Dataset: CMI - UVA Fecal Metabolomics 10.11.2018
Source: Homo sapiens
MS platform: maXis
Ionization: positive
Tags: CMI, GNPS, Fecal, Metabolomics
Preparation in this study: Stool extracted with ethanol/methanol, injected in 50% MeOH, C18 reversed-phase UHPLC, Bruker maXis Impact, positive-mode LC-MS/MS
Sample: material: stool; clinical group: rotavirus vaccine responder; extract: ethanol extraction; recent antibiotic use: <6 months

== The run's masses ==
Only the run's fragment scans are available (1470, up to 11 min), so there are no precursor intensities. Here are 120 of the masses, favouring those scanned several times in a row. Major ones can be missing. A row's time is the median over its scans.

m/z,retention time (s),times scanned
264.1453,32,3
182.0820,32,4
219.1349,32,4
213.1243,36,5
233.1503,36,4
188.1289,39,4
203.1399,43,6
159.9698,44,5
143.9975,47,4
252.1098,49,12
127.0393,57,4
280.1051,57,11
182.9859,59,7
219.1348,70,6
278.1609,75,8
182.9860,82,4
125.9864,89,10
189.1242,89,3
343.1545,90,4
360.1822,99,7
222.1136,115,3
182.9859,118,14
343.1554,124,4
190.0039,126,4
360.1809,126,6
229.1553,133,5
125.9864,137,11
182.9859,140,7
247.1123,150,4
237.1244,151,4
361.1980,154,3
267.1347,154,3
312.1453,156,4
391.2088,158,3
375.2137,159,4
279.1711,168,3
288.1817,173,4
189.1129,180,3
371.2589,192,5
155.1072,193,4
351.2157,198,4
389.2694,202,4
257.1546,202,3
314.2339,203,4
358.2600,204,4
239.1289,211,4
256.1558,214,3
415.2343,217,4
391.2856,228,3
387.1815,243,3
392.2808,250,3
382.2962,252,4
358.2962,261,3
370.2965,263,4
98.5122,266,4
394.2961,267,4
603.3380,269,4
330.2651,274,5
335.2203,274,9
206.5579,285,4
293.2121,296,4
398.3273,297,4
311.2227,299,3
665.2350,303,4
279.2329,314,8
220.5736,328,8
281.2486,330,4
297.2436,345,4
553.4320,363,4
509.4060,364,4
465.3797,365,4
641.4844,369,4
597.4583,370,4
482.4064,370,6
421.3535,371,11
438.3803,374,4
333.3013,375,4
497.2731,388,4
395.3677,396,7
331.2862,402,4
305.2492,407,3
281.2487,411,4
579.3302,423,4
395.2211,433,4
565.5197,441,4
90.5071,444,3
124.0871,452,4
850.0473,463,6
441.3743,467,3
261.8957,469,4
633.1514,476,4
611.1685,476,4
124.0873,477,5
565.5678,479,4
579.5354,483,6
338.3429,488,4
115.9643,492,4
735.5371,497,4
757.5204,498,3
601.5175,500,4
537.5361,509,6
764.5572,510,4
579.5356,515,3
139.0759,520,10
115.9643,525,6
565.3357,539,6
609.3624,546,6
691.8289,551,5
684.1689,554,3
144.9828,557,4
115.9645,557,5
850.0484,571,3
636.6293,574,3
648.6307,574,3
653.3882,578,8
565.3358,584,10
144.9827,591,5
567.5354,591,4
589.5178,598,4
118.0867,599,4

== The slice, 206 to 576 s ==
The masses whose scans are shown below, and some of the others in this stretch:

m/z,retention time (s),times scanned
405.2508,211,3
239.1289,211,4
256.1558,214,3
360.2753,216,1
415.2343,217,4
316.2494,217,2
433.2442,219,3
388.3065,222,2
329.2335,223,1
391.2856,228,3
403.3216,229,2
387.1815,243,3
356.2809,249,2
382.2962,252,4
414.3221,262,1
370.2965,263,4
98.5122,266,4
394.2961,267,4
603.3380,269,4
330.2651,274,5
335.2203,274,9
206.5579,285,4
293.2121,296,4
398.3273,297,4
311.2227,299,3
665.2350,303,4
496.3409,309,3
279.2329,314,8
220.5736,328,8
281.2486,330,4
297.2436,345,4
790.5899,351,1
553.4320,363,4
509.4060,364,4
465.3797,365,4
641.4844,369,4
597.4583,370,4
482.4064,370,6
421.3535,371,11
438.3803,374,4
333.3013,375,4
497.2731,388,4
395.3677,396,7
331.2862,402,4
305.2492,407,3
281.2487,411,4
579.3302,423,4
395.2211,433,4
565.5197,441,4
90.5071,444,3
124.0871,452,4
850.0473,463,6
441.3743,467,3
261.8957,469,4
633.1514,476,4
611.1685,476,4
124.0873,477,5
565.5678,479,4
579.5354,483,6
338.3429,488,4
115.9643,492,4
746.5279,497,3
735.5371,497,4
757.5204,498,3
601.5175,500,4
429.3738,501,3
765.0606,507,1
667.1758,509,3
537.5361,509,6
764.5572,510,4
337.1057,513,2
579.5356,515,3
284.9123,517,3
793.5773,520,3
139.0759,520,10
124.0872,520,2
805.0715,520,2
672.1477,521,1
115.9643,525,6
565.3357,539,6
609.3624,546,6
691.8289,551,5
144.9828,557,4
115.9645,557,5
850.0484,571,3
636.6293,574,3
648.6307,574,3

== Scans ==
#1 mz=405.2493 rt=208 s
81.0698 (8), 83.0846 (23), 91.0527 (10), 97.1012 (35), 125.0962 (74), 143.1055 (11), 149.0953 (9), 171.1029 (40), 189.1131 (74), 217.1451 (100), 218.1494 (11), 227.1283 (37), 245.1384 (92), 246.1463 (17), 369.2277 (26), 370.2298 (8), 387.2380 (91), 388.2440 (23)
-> The ion is C20H37O8+. Confidence 1.00.
Fragment ions: 387.2380: C20H35O7+ (H2O lost); 369.2277: C20H33O6+ (2 H2O lost); 245.1384: C12H21O5+; 227.1283: C12H19O4+; 189.1131: C9H17O4+; 171.1029: C9H15O3+; 125.0962: C8H13O+; 97.1012: C7H13+; 81.0698: C6H9+

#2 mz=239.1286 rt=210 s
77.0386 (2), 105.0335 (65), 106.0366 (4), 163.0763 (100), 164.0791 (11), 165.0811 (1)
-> C13H19O4+; most likely C13H18O4 as [M+H]+. No structure assigned. Confidence 1.00. Class: Benzene and substituted derivatives.
Fragment ions: 163.0763: C10H11O2+ (C3H8O2 lost); 105.0335: C7H5O+

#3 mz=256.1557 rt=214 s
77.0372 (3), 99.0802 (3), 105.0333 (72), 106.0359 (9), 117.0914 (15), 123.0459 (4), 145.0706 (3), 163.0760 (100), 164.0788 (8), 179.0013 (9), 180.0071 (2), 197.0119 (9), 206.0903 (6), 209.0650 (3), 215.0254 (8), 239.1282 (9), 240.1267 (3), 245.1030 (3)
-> Comes out with scan 2, and the two masses fit one molecule, C13H18O4, as [M+H]+ there and [M+NH4]+ here. The ion is then C13H22NO4+.
Structure candidates for C13H18O4 [M+NH4]+, most likely first: 0.28 1-(2-hydroxypropoxy)propan-2-yl benzoate, CC(O)COCC(C)OC(=O)c1ccccc1; 0.09 1-(1-hydroxypropan-2-yloxy)propan-2-yl benzoate, CC(CO)OCC(C)OC(=O)c1ccccc1; 0.07 2-(2-hydroxypropoxy)propyl benzoate, CC(O)COC(C)COC(=O)c1ccccc1; 0.03 2-(1-hydroxypropan-2-yloxy)propyl benzoate, CC(CO)OC(C)COC(=O)c1ccccc1; 0.53 not listed
Fragment ions: 239.1282: C13H19O4+ (NH3 lost); 163.0760: C10H11O2+; 117.0914: C6H13O2+; 105.0333: C7H5O+

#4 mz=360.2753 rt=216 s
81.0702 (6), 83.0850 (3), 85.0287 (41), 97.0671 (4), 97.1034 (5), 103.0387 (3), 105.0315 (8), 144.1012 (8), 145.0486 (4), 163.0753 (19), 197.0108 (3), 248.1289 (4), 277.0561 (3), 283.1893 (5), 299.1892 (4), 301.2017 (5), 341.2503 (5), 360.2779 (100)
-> Lipid: CAR 12:0;O (C19H37NO5, [M+H]+).
Fragment ions: 360.2779: C19H38NO5+ precursor; 301.2017: C16H29O5+ (C3H9N lost); 163.0753: C10H11O2+; 144.1012: C7H14NO2+; 103.0387: C4H7O3+; 85.0287: C4H5O2+; 83.0850: C6H11+; 81.0702: C6H9+

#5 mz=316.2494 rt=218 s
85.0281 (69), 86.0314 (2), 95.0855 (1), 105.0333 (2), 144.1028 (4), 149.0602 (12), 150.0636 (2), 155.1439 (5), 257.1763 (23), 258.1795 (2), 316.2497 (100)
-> Level 3: CAR 10:0 | C17H33NO4 | [M+H]+. The spectrum gives chain length, not branching or attachment site.
Fragment ions: 316.2497: C17H34NO4+ precursor; 257.1763: C14H25O4+ (C3H9N lost); 155.1439: C10H19O+; 149.0602: C9H9O2+; 144.1028: C7H14NO2+; 85.0281: C4H5O2+

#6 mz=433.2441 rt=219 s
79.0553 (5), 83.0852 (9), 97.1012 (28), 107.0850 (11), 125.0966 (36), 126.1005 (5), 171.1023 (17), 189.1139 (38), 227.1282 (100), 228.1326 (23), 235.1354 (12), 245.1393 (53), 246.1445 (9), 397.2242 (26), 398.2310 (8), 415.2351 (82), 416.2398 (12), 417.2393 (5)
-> Tentative composition C21H37O9+.
Fragment ions: 415.2351: C21H35O8+ (H2O lost); 397.2242: C21H33O7+ (2 H2O lost); 245.1393: C12H21O5+; 227.1282: C12H19O4+; 171.1023: C9H15O3+; 125.0966: C8H13O+; 107.0850: C8H11+; 97.1012: C7H13+; 83.0852: C6H11+; 79.0553: C6H7+

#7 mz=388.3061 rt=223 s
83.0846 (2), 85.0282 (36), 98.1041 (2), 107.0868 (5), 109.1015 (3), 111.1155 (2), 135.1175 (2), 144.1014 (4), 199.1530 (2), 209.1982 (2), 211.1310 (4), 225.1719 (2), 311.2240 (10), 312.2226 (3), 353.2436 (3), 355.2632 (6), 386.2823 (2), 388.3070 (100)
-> CAR 14:0;O, C21H41NO5, [M+H]+; acylcarnitine by its class-specific fragments.
Fragment ions: 388.3070: C21H42NO5+ precursor; 144.1014: C7H14NO2+; 135.1175: C10H15+; 109.1015: C8H13+; 85.0282: C4H5O2+

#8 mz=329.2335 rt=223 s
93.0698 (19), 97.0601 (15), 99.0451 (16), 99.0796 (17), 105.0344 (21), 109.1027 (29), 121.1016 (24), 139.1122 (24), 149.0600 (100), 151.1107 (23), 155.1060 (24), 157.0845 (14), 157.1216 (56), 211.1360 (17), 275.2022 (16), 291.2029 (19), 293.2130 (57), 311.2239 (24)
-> The ion is C18H33O5+. Confidence 0.94.
Fragment ions: 293.2130: C18H29O3+ (2 H2O lost); 275.2022: C18H27O2+ (3 H2O lost); 155.1060: C9H15O2+; 149.0600: C9H9O2+; 139.1122: C9H15O+; 121.1016: C9H13+; 105.0344: C7H5O+; 99.0451: C5H7O2+; 93.0698: C7H9+

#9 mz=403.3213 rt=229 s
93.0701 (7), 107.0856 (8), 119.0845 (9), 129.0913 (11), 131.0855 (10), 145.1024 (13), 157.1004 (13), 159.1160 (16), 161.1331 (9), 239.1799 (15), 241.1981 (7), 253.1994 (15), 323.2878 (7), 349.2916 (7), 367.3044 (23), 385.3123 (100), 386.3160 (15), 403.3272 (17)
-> The ion is C26H43O3+. Confidence 0.99. Class: Steroids and steroid derivatives.
Fragment ions: 385.3123: C26H41O2+ (H2O lost); 161.1331: C12H17+; 145.1024: C11H13+; 131.0855: C10H11+; 129.0913: C7H13O2+; 107.0856: C8H11+; 93.0701: C7H9+

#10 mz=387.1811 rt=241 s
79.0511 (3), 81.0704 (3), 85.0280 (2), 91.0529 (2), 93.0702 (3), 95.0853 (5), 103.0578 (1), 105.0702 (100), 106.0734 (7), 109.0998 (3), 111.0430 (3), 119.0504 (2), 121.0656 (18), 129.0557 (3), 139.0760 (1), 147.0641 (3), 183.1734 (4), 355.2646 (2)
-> C22H27O6+; most likely C22H26O6 as [M+H]+. No structure assigned. Confidence 0.91.
Structure candidates for C22H26O6 [M+H]+, most likely first: 0.51 Cc1ccc(C2OC3COC(c4ccc(C)cc4)OC3C(C(O)CO)O2)cc1; 0.05 Cc1ccc(C2OCC(C3OC(c4ccc(C)cc4)OC3C(O)CO)O2)cc1; 0.04 Cc1ccc(C2OCC(C(O)C(O)C3COC(c4ccc(C)cc4)O3)O2)cc1; 0.40 not listed
Fragment ions: 121.0656: C8H9O+; 105.0702: C8H9+; 95.0853: C7H11+

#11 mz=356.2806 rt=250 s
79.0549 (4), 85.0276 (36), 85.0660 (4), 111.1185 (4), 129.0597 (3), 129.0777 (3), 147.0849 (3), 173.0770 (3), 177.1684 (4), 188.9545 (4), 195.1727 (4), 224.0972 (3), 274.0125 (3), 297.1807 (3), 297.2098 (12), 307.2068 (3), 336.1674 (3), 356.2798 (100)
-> The ion is C20H38NO4+. Confidence 0.94.
Fragment ions: 356.2798: C20H38NO4+ precursor; 85.0276: C4H5O2+; 79.0549: C6H7+

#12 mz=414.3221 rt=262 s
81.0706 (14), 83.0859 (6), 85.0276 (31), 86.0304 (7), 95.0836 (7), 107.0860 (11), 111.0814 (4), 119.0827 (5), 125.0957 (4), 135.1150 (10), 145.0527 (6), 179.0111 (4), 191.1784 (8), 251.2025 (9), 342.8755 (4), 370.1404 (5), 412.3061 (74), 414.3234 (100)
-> [M+H]+ of CAR 16:1;O, C23H43NO5 (rule-based lipid annotation). The places of the oxygens and of any double bond are not determined.
Fragment ions: 414.3234: C23H44NO5+ precursor; 125.0957: C8H13O+; 111.0814: C7H11O+; 107.0860: C8H11+; 85.0276: C4H5O2+; 83.0859: C6H11+; 81.0706: C6H9+

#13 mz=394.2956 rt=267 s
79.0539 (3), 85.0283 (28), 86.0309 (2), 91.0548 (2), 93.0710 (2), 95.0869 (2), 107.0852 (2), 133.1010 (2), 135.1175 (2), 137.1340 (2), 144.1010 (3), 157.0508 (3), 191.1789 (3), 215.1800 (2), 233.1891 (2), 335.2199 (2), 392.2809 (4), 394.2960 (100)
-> Level 3: CAR 16:3 | C23H39NO4 | [M+H]+. Double-bond position and branching are not determined.
Fragment ions: 394.2960: C23H40NO4+ precursor; 215.1800: C16H23+; 191.1789: C14H23+; 157.0508: C7H9O4+; 135.1175: C10H15+; 133.1010: C10H13+; 107.0852: C8H11+; 93.0710: C7H9+; 91.0548: C7H7+; 85.0283: C4H5O2+; 79.0539: C6H7+

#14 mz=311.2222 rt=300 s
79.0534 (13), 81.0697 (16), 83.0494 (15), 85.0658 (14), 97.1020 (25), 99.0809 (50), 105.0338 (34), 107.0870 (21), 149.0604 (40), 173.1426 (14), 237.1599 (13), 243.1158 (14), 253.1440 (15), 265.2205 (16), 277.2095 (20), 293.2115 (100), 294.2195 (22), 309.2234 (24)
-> The ion is C18H31O4+. Confidence 0.98.
Fragment ions: 294.2195: C18H30O3+•; 293.2115: C18H29O3+ (H2O lost); 253.1440: C14H21O4+ (C4H10 lost); 149.0604: C9H9O2+; 105.0338: C7H5O+; 99.0809: C6H11O+; 97.1020: C7H13+; 85.0658: C5H9O+; 83.0494: C5H7O+; 81.0697: C6H9+; 79.0534: C6H7+

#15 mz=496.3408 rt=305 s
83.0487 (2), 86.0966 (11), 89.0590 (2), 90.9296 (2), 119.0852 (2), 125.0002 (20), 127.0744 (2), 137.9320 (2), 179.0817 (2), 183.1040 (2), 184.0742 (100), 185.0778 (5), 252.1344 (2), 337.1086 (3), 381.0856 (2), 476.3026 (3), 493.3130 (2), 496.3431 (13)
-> The ion is C24H51NO7P+. Confidence 0.95. Class: Glycerophospholipids.
Fragment ions: 496.3431: C24H51NO7P+ precursor; 184.0742: C5H15NO4P+; 125.0002: C2H6O4P+; 86.0966: C5H12N+

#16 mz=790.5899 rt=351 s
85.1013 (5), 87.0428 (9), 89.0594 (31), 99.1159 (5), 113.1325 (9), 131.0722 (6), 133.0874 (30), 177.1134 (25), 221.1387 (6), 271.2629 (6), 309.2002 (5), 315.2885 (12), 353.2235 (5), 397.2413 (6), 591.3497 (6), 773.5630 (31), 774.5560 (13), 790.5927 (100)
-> The ion is C39H84NO14+. Confidence 0.92.
Fragment ions: 790.5927: C39H84NO14+ precursor; 774.5560: C38H80NO14+ (CH4 lost); 773.5630: C39H81O14+ (NH3 lost); 315.2885: C19H39O3+; 271.2629: C17H35O2+; 221.1387: C10H21O5+; 177.1134: C8H17O4+; 113.1325: C8H17+; 89.0594: C4H9O2+; 85.1013: C6H13+

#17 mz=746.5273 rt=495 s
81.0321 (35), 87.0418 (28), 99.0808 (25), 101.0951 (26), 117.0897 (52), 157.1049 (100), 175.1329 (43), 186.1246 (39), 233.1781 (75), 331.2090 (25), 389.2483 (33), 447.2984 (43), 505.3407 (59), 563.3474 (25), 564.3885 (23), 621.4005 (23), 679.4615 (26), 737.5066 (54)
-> By mass alone: 99.0808 C6H11O+. No confident formula. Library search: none.

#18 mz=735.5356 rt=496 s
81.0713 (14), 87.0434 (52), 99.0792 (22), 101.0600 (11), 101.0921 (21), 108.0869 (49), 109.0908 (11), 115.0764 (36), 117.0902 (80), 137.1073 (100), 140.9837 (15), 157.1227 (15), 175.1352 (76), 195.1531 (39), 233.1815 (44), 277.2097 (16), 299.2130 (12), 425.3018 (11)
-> By mass alone: 157.1227 C9H17O2+, 137.1073 C8H13N2+, 101.0600 C5H9O2+. No confident formula. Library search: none.

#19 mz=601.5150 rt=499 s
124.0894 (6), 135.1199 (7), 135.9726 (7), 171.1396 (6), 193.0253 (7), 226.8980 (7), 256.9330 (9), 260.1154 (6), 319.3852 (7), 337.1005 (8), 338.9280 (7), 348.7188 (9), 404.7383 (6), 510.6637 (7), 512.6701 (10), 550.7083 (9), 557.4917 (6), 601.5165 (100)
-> Tentative composition C37H70NaO4+. This ion alone may not settle the call.

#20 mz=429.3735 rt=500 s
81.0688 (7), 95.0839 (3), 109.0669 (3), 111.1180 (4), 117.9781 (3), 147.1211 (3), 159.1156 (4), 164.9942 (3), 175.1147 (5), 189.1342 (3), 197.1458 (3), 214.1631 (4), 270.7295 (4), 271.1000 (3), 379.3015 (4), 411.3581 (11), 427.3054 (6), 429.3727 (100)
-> Tentative composition C29H49O2+.

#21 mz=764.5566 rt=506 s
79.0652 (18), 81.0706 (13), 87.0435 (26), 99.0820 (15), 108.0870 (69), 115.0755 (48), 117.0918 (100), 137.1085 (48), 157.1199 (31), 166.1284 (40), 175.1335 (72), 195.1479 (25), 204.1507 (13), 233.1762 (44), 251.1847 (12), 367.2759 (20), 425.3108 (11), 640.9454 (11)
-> By mass alone: 117.0918 C6H13O2+, 115.0755 C6H11O2+, 87.0435 C4H7O2+, 81.0706 C6H9+. No confident formula. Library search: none.

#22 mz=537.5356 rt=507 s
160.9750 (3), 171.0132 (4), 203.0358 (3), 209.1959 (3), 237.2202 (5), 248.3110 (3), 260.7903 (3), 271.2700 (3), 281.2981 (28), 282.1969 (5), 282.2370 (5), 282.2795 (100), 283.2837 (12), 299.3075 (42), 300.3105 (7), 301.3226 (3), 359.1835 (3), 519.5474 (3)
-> C34H69N2O2+; most likely C34H68N2O2 as [M+H]+. No structure assigned. This scan alone may not settle the call. Confidence 0.75.
Structure candidates for C34H68N2O2 [M+H]+, most likely first: 0.20 N-[2-(hexadecanoylamino)ethyl]hexadecanamide, CCCCCCCCCCCCCCCC(=O)NCCNC(=O)CCCCCCCCCCCCCCC; 0.06 2-hexyl-N-[2-(2-hexyldecanoylamino)ethyl]decanamide, CCCCCCCCC(CCCCCC)C(=O)NCCNC(=O)C(CCCCCC)CCCCCCCC; 0.74 not listed
Fragment ions: 299.3075: C18H39N2O+; 282.2795: C18H36NO+

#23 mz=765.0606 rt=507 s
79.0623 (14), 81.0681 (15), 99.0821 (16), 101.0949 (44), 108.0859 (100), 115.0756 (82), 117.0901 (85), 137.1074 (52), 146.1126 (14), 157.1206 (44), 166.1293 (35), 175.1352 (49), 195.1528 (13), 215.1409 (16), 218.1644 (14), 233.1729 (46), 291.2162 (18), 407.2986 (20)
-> By mass alone: 137.1074 C8H13N2+, 115.0756 C6H11O2+. No confident formula. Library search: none.

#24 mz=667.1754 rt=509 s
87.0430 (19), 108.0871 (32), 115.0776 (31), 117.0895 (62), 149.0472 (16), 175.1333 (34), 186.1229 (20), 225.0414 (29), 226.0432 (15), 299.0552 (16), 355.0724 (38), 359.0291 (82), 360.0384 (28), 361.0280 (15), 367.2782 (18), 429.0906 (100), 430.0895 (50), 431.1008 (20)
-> Reads as siloxane background ion. This scan alone may not settle the call. Confidence 0.93.

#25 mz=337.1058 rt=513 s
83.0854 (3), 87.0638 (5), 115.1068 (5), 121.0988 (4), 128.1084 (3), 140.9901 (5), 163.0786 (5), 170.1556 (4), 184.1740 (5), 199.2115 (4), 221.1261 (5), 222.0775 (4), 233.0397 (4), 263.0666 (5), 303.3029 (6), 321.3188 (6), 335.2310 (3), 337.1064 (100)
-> Tentative composition C18H18NaO5+. This scan alone may not settle the call.

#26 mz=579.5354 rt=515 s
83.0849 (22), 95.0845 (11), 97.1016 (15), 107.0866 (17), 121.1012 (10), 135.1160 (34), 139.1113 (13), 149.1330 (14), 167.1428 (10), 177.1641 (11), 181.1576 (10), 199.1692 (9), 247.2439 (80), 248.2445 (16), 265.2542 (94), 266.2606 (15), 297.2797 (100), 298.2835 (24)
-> Tentative composition C37H71O4+. Confidence 0.61.
Fragment ions: 297.2797: C19H37O2+; 265.2542: C18H33O+; 199.1692: C12H23O2+; 177.1641: C13H21+; 167.1428: C11H19O+; 149.1330: C11H17+; 139.1113: C9H15O+; 121.1012: C9H13+; 107.0866: C8H11+; 97.1016: C7H13+; 83.0849: C6H11+

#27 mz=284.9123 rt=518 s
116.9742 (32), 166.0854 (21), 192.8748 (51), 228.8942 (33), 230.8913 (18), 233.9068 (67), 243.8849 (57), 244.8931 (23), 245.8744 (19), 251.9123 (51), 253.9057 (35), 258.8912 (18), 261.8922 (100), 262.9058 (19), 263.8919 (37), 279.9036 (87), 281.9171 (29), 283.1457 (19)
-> Reads as inorganic or metal-containing ion. Confidence 0.65.

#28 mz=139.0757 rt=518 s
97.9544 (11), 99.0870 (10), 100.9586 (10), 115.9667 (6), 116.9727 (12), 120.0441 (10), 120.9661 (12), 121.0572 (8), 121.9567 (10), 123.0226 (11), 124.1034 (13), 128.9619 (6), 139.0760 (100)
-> Tentative composition C8H11O2+.

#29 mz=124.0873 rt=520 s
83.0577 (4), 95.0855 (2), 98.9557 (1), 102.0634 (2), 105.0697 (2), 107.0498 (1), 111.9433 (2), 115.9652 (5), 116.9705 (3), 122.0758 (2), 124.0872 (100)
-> Tentative composition C6H10N3+.

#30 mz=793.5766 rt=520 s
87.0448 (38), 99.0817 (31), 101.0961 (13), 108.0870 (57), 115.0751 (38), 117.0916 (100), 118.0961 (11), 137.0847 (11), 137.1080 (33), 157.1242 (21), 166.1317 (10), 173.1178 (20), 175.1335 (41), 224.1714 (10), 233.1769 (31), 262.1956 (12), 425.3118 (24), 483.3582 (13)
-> By mass alone: 173.1178 C9H17O3+, 137.1080 C8H13N2+, 117.0916 C6H13O2+, 87.0448 C4H7O2+. No confident formula. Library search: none.

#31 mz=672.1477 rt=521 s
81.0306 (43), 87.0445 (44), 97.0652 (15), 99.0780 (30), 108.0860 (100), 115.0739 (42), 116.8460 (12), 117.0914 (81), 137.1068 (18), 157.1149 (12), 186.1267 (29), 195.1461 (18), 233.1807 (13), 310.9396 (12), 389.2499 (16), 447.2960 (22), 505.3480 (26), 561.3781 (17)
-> By mass alone: 117.0914 C6H13O2+, 97.0652 C6H9O+, 87.0445 C4H7O2+. No confident formula. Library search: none.

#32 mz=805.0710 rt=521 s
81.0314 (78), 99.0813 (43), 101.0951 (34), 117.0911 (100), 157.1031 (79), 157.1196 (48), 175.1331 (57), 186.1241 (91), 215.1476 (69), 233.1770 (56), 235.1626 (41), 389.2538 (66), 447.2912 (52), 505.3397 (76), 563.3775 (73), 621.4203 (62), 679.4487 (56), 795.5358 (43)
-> By mass alone: 117.0911 C6H13O2+, 99.0813 C6H11O+. No confident formula. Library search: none.

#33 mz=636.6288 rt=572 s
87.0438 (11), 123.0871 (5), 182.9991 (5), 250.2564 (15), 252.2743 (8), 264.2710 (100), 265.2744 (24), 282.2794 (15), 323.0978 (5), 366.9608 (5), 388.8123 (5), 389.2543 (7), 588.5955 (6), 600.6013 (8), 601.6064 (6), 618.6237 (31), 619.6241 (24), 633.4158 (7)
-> ceramide; Cer 18:1;O2/23:0; C41H81NO3; [M+H]+. Double-bond positions are not determined.
Fragment ions: 282.2794: C18H36NO+; 87.0438: C4H7O2+

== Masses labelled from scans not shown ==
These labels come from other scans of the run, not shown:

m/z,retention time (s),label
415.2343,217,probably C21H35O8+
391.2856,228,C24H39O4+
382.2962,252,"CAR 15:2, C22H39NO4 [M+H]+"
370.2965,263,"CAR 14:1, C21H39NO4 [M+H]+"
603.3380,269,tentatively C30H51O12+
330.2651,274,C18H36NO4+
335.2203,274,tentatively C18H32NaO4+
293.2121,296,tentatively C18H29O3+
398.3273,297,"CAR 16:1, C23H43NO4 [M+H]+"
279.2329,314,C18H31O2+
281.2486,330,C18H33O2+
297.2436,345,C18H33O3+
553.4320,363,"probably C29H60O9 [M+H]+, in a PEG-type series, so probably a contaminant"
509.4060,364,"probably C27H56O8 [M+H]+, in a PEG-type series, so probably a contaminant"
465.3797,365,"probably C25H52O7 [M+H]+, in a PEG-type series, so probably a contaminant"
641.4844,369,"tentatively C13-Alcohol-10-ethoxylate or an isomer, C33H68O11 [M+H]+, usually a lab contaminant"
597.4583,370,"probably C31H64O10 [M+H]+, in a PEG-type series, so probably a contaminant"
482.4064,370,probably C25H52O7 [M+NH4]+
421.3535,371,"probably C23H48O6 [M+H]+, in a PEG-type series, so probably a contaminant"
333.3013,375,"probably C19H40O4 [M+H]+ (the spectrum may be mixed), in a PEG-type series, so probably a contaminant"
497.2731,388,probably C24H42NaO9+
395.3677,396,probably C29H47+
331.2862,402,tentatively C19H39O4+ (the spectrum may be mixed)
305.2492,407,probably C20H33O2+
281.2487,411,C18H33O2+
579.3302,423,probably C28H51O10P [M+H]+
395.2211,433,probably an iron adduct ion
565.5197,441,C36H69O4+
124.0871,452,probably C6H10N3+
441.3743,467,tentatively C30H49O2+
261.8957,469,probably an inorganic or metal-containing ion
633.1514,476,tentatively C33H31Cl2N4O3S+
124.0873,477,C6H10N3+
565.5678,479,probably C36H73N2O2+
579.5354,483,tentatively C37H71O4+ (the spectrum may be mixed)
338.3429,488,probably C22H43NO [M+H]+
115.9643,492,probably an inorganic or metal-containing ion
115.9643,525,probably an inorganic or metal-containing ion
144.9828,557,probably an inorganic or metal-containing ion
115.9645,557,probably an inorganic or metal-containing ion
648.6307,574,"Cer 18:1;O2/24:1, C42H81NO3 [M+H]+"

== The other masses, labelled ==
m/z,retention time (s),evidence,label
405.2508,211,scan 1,C20H37O8+
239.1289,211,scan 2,probably C13H18O4 [M+H]+
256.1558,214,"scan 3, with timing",probably [M+NH4]+ of the molecule that gives 239.1289 (C13H18O4)
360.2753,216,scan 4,"CAR 12:0;O, C19H37NO5 [M+H]+"
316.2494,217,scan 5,"CAR 10:0, C17H33NO4 [M+H]+"
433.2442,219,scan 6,tentatively C21H37O9+
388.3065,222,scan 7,"CAR 14:0;O, C21H41NO5 [M+H]+"
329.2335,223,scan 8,C18H33O5+
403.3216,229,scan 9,C26H43O3+
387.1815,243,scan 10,probably C22H26O6 [M+H]+
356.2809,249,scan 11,C20H38NO4+
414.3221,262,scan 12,"CAR 16:1;O, C23H43NO5 [M+H]+"
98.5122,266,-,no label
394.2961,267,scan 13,"CAR 16:3, C23H39NO4 [M+H]+"
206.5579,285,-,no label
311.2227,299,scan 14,C18H31O4+
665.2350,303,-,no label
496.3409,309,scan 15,C24H51NO7P+
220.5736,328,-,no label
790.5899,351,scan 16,C39H84NO14+
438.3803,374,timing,"probably [M+NH4]+ of the molecule that gives 421.3535 (C23H48O6), in a PEG-type series, so probably a contaminant"
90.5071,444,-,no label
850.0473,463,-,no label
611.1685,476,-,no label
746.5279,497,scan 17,no label
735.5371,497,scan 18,no label
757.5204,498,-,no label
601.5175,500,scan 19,tentatively C37H70NaO4+
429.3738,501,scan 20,tentatively C29H49O2+
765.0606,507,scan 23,no label
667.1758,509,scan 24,probably a siloxane background ion
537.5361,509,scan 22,probably C34H68N2O2 [M+H]+
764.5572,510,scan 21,no label
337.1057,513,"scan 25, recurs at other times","tentatively C18H18NaO5+ (perhaps background, or a peak's tail)"
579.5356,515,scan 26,tentatively C37H71O4+
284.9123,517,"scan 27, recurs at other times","probably an inorganic or metal-containing ion (perhaps background, or a peak's tail)"
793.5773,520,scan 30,no label
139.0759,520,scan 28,tentatively C8H11O2+
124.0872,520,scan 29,tentatively C6H10N3+
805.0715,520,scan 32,no label
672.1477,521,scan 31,no label
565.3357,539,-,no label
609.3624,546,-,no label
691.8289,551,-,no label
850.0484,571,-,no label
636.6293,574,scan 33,"Cer 18:1;O2/23:0, C41H81NO3 [M+H]+"

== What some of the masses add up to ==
- At 211 s, 2 masses probably come from one molecule, C13H18O4: 239.1289 [M+H]+ and 256.1558 [M+NH4]+.
- At 371 s, 2 masses probably come from one molecule, C23H48O6, in a PEG-type series, so probably a contaminant: 421.3535 [M+H]+ and 438.3803 [M+NH4]+.